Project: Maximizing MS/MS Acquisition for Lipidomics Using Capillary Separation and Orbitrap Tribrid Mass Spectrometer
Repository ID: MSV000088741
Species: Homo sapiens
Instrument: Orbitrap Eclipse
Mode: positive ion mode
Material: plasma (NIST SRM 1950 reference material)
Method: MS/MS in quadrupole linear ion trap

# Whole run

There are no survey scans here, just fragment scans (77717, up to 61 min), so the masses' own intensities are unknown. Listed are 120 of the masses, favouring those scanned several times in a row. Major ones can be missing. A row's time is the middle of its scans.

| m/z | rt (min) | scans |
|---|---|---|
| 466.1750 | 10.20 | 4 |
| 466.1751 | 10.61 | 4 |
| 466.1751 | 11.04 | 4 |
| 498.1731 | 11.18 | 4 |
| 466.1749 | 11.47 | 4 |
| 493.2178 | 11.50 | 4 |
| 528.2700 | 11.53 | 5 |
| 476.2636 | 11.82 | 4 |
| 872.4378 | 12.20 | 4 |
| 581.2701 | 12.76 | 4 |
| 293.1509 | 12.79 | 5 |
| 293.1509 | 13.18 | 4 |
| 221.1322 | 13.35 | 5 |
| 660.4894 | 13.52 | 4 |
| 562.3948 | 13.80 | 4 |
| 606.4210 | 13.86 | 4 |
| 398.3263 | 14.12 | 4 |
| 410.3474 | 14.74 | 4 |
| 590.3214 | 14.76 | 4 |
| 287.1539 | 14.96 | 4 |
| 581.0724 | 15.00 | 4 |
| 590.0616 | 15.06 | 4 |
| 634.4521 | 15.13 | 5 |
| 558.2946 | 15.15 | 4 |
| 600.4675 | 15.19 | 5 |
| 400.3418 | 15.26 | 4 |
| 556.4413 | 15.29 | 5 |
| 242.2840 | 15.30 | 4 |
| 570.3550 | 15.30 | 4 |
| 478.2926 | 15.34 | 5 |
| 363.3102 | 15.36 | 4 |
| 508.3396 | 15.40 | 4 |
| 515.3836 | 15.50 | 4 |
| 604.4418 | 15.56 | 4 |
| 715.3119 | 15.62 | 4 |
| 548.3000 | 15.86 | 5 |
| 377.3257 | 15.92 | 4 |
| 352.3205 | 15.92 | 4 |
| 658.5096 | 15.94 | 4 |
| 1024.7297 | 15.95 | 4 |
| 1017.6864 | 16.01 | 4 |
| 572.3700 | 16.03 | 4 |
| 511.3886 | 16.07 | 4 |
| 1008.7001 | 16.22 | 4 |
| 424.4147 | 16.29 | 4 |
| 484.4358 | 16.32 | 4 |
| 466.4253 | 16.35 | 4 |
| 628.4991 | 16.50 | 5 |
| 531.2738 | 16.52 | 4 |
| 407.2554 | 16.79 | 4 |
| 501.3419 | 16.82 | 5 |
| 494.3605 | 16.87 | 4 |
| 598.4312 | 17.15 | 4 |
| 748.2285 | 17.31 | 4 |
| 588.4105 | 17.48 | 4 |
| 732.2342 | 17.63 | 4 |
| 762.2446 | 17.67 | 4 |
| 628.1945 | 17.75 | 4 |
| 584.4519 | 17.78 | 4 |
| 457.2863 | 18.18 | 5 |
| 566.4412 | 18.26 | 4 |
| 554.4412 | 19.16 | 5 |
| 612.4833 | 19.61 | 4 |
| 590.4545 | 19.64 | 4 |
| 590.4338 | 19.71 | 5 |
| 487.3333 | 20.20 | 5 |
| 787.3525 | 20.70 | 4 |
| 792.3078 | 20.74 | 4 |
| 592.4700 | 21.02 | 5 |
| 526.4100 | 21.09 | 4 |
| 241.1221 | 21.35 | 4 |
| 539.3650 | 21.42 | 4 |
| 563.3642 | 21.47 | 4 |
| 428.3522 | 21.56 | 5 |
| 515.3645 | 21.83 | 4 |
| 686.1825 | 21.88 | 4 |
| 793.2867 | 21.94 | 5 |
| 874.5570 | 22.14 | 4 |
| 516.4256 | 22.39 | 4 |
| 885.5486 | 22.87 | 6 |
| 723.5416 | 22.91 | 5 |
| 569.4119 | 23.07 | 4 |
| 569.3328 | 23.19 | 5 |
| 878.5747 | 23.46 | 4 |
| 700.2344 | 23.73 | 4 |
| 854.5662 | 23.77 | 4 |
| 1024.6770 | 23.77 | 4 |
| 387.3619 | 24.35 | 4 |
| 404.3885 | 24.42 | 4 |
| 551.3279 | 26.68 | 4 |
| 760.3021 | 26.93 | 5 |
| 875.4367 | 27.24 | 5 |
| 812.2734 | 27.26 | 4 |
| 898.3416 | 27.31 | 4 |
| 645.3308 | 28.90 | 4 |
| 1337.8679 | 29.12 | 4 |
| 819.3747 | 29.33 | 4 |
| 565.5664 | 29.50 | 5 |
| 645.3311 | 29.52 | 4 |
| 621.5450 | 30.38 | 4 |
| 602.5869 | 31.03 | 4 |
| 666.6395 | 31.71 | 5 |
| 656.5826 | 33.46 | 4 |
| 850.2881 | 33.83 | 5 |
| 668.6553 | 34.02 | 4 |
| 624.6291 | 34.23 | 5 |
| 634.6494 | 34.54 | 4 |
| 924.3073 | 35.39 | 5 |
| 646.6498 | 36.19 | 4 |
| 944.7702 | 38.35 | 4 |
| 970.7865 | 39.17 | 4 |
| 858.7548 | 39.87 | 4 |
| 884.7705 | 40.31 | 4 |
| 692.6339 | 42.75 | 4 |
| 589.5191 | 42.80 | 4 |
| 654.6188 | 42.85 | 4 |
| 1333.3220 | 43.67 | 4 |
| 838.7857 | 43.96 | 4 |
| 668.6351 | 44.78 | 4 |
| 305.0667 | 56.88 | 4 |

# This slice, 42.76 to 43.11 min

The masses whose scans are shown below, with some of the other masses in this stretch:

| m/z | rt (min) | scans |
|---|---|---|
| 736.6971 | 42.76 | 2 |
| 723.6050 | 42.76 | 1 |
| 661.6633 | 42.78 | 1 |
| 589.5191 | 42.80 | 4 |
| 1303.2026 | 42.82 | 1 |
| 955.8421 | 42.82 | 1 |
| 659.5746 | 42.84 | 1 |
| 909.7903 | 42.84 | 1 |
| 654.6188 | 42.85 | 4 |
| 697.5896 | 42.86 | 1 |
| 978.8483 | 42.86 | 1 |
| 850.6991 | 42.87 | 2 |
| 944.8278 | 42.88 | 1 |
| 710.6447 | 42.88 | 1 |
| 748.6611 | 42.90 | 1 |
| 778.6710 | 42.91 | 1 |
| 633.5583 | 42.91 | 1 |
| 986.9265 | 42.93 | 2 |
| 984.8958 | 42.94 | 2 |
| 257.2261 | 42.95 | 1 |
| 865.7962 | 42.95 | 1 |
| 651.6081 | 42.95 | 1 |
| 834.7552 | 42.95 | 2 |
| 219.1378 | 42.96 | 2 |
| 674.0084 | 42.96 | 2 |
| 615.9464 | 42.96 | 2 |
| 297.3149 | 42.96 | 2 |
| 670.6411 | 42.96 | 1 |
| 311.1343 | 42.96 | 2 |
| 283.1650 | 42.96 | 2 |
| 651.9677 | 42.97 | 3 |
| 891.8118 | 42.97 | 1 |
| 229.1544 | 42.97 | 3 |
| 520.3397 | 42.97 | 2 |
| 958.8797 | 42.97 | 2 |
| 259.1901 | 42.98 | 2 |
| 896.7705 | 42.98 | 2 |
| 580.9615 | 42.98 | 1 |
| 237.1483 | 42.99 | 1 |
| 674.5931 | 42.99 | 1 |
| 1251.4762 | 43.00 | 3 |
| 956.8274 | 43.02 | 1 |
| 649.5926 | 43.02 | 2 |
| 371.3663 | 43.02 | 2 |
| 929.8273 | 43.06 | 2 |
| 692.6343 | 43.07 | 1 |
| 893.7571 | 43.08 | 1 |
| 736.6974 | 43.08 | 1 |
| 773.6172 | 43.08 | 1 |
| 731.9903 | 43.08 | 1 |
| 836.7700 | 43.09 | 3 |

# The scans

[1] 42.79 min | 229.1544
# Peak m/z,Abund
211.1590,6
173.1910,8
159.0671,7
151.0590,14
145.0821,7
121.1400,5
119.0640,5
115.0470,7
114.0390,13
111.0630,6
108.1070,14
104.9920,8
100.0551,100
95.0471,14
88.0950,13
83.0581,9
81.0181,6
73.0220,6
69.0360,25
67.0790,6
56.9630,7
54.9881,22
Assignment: Ion formula probably C11H21N2O3+. This scan alone may not settle the call. Much of the strong signal is not assigned to this ion.

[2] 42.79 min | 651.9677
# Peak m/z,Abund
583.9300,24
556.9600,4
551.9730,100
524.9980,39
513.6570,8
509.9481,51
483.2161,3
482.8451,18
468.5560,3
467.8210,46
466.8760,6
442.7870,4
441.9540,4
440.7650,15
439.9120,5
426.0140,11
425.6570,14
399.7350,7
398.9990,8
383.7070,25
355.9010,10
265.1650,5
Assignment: Reads as inorganic or metal-containing ion. (p = 0.65)

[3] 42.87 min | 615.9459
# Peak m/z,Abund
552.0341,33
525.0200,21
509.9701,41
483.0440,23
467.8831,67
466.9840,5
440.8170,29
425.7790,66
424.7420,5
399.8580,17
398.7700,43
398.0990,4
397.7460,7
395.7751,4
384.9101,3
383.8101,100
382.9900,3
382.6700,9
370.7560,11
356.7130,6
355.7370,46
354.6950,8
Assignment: Reads as inorganic or metal-containing ion. (p = 0.65)

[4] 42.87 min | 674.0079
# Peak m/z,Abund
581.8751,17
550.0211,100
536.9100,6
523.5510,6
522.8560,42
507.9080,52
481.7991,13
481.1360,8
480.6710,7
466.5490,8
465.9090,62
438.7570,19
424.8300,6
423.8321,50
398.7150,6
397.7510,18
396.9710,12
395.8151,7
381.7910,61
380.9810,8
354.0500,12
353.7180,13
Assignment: Reads as inorganic or metal-containing ion. (p = 0.65)

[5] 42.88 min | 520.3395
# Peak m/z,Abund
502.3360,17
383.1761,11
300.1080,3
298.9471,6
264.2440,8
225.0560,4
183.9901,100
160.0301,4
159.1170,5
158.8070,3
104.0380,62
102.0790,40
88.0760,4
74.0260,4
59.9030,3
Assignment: Composition C26H51NO7P+; not identified further. This scan alone may not settle the call. Much of the strong signal is not assigned to this ion.

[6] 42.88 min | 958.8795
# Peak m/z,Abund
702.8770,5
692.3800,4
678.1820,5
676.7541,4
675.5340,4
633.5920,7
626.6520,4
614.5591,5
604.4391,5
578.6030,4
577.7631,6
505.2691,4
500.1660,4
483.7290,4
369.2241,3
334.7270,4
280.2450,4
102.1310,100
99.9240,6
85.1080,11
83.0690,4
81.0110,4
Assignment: Ion formula probably C61H116NO6+. Much of the strong signal is not assigned to this ion.

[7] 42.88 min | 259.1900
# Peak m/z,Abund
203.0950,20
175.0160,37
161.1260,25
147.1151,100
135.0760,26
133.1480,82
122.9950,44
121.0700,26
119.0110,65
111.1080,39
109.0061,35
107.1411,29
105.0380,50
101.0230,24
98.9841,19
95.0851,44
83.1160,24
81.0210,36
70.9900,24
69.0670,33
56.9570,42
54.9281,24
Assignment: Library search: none. Formula: undetermined.

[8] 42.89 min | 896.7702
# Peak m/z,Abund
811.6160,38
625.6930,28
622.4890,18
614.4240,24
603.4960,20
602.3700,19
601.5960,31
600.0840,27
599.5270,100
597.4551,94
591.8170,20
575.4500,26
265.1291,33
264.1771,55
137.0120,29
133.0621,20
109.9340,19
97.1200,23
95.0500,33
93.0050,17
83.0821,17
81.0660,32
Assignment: Composition C57H102NO6+; not identified further.

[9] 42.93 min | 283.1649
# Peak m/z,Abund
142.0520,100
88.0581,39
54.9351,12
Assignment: Ion formula probably C14H23N2O4+. This scan alone may not settle the call. (p = 0.71).
Fragment ions: 142.0520 = C9H6N2+•
Ranked candidates for C7H11NO2 [2M+H]+: 0.24 1-morpholin-4-ylprop-2-en-1-one, C=CC(=O)N1CCOCC1 | 0.76 something else

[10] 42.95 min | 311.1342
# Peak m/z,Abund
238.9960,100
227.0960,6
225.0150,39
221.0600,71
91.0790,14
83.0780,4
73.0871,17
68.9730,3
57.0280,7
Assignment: Reads as siloxane background ion. This scan alone may not settle the call. (p = 0.93)

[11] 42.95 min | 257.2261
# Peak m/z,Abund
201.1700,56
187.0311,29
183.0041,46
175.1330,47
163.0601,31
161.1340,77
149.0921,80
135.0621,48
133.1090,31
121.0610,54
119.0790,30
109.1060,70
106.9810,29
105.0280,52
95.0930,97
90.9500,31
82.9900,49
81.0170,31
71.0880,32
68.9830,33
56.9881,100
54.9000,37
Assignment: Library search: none. Formula: undetermined.

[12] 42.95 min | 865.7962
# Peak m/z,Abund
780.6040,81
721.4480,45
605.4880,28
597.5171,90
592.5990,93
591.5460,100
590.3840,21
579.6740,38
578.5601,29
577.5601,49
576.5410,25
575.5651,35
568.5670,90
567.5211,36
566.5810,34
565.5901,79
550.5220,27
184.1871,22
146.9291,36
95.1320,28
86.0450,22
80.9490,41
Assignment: Ion formula probably C53H105N2O6+. Another ion of the same compound would help confirm this.

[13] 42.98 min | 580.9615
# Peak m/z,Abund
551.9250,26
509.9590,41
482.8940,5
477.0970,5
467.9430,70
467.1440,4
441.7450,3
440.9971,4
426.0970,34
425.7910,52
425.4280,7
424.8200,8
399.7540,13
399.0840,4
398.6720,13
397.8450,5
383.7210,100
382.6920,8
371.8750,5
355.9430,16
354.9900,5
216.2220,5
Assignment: Reads as inorganic or metal-containing ion. (p = 0.65)

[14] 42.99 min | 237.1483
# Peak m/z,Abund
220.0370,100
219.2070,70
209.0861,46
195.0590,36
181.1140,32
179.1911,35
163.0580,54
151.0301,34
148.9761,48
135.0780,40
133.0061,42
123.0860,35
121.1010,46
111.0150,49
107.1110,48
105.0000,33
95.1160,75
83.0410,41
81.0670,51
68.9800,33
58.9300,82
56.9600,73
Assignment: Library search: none. Formula: undetermined.

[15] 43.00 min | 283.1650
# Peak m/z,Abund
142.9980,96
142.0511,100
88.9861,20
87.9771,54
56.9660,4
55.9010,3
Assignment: Ion formula probably C14H23N2O4+. This scan alone may not settle the call. Much of the strong signal is not assigned to this ion.

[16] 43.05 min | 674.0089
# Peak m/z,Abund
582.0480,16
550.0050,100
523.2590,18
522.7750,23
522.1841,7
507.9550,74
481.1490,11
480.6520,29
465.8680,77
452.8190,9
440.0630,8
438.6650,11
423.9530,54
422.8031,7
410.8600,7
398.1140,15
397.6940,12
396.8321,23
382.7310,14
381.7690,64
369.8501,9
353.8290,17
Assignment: Reads as inorganic or metal-containing ion. (p = 0.65)

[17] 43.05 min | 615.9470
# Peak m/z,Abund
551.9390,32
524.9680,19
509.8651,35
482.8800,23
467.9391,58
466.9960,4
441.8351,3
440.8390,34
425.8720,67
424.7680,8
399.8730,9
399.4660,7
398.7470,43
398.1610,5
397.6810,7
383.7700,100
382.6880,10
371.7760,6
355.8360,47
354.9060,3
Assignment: Reads as inorganic or metal-containing ion. (p = 0.65)

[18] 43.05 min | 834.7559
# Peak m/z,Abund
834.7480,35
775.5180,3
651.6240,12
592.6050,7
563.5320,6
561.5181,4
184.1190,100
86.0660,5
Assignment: Ion formula probably C52H100NO6+. This scan alone may not settle the call. Much of the strong signal is not assigned to this ion.

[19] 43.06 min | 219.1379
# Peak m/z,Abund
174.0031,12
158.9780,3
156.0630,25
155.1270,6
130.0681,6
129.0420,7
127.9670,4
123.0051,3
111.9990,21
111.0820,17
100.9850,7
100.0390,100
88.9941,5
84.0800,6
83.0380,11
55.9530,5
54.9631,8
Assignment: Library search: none. Formula: undetermined.

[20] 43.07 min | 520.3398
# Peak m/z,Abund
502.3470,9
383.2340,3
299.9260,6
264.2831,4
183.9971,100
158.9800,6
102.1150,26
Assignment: Ion formula probably C26H51NO7P+. This scan alone may not settle the call. Much of the strong signal is not assigned to this ion.

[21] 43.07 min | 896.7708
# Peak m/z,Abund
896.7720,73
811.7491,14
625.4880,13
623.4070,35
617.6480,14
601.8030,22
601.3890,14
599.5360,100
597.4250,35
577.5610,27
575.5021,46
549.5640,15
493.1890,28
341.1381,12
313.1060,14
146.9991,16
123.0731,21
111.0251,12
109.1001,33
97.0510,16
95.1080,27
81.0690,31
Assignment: C57H102NO6+; most likely C57H98O6 as [M+NH4]+. No structure assigned.

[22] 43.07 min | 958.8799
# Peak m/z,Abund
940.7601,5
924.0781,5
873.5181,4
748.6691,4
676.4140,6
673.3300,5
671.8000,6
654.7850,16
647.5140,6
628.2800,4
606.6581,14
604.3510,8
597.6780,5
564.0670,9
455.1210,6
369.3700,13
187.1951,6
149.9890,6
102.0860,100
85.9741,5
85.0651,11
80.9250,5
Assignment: Ion formula probably C61H116NO6+.

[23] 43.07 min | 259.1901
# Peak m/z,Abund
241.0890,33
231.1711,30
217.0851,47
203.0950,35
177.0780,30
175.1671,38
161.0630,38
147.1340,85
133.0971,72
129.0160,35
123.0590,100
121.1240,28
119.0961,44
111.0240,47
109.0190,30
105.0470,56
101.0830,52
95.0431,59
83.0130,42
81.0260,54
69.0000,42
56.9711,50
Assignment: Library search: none. Formula: undetermined.

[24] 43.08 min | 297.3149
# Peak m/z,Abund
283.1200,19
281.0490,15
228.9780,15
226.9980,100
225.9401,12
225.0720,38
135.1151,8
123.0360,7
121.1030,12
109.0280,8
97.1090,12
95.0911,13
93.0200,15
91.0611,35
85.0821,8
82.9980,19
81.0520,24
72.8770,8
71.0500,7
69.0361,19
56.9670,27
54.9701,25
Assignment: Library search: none. Formula: undetermined.

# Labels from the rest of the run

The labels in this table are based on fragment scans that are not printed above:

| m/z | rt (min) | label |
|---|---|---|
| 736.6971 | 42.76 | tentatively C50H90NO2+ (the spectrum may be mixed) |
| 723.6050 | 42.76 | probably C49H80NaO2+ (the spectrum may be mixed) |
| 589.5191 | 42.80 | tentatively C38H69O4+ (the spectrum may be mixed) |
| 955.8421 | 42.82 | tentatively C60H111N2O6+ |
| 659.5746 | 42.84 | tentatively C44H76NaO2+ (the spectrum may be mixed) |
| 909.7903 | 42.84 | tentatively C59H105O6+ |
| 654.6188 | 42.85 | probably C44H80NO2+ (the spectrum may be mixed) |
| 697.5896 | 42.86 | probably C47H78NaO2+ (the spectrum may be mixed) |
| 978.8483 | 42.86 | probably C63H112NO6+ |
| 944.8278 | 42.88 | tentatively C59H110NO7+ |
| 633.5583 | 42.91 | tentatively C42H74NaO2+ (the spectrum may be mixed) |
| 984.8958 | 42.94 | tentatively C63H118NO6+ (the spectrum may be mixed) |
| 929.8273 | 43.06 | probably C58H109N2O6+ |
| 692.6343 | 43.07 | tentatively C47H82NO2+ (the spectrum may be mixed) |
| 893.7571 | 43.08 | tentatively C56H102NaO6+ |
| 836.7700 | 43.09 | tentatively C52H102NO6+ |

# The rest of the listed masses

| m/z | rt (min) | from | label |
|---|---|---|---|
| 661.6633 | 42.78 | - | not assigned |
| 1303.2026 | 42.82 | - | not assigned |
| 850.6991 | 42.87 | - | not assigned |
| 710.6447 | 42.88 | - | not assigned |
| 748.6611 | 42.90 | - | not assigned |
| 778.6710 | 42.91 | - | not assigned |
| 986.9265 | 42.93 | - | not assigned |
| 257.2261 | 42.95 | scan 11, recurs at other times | not assigned (perhaps background, or a peak's tail) |
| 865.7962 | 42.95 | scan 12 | tentatively C53H105N2O6+ |
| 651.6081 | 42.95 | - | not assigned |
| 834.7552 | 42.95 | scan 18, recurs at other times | tentatively C52H100NO6+ (the spectrum may be mixed) (perhaps background, or a peak's tail) |
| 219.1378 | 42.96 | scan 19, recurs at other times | not assigned (perhaps background, or a peak's tail) |
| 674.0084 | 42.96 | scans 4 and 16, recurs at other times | probably an inorganic or metal-containing ion (perhaps background, or a peak's tail) |
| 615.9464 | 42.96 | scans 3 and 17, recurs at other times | probably an inorganic or metal-containing ion (perhaps background, or a peak's tail) |
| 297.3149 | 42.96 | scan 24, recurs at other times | not assigned (perhaps background, or a peak's tail) |
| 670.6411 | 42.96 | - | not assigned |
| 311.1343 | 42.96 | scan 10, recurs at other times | probably a siloxane background ion (perhaps background, or a peak's tail) |
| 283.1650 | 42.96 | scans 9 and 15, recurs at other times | tentatively C14H23N2O4+ (perhaps background, or a peak's tail) |
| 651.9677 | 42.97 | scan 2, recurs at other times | probably an inorganic or metal-containing ion (perhaps background, or a peak's tail) |
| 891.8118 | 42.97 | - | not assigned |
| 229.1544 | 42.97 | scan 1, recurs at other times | tentatively C11H21N2O3+ (the spectrum may be mixed) (perhaps background, or a peak's tail) |
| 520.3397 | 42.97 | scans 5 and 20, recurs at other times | probably C26H51NO7P+ (the spectrum may be mixed) (perhaps background, or a peak's tail) |
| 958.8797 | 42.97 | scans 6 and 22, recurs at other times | tentatively C61H116NO6+ (the spectrum may be mixed) (perhaps background, or a peak's tail) |
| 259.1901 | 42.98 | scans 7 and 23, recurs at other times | not assigned (perhaps background, or a peak's tail) |
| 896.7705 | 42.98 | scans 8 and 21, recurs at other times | probably C57H98O6 [M+NH4]+ (perhaps background, or a peak's tail) |
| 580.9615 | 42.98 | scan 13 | probably an inorganic or metal-containing ion |
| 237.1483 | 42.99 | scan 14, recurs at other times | not assigned (perhaps background, or a peak's tail) |
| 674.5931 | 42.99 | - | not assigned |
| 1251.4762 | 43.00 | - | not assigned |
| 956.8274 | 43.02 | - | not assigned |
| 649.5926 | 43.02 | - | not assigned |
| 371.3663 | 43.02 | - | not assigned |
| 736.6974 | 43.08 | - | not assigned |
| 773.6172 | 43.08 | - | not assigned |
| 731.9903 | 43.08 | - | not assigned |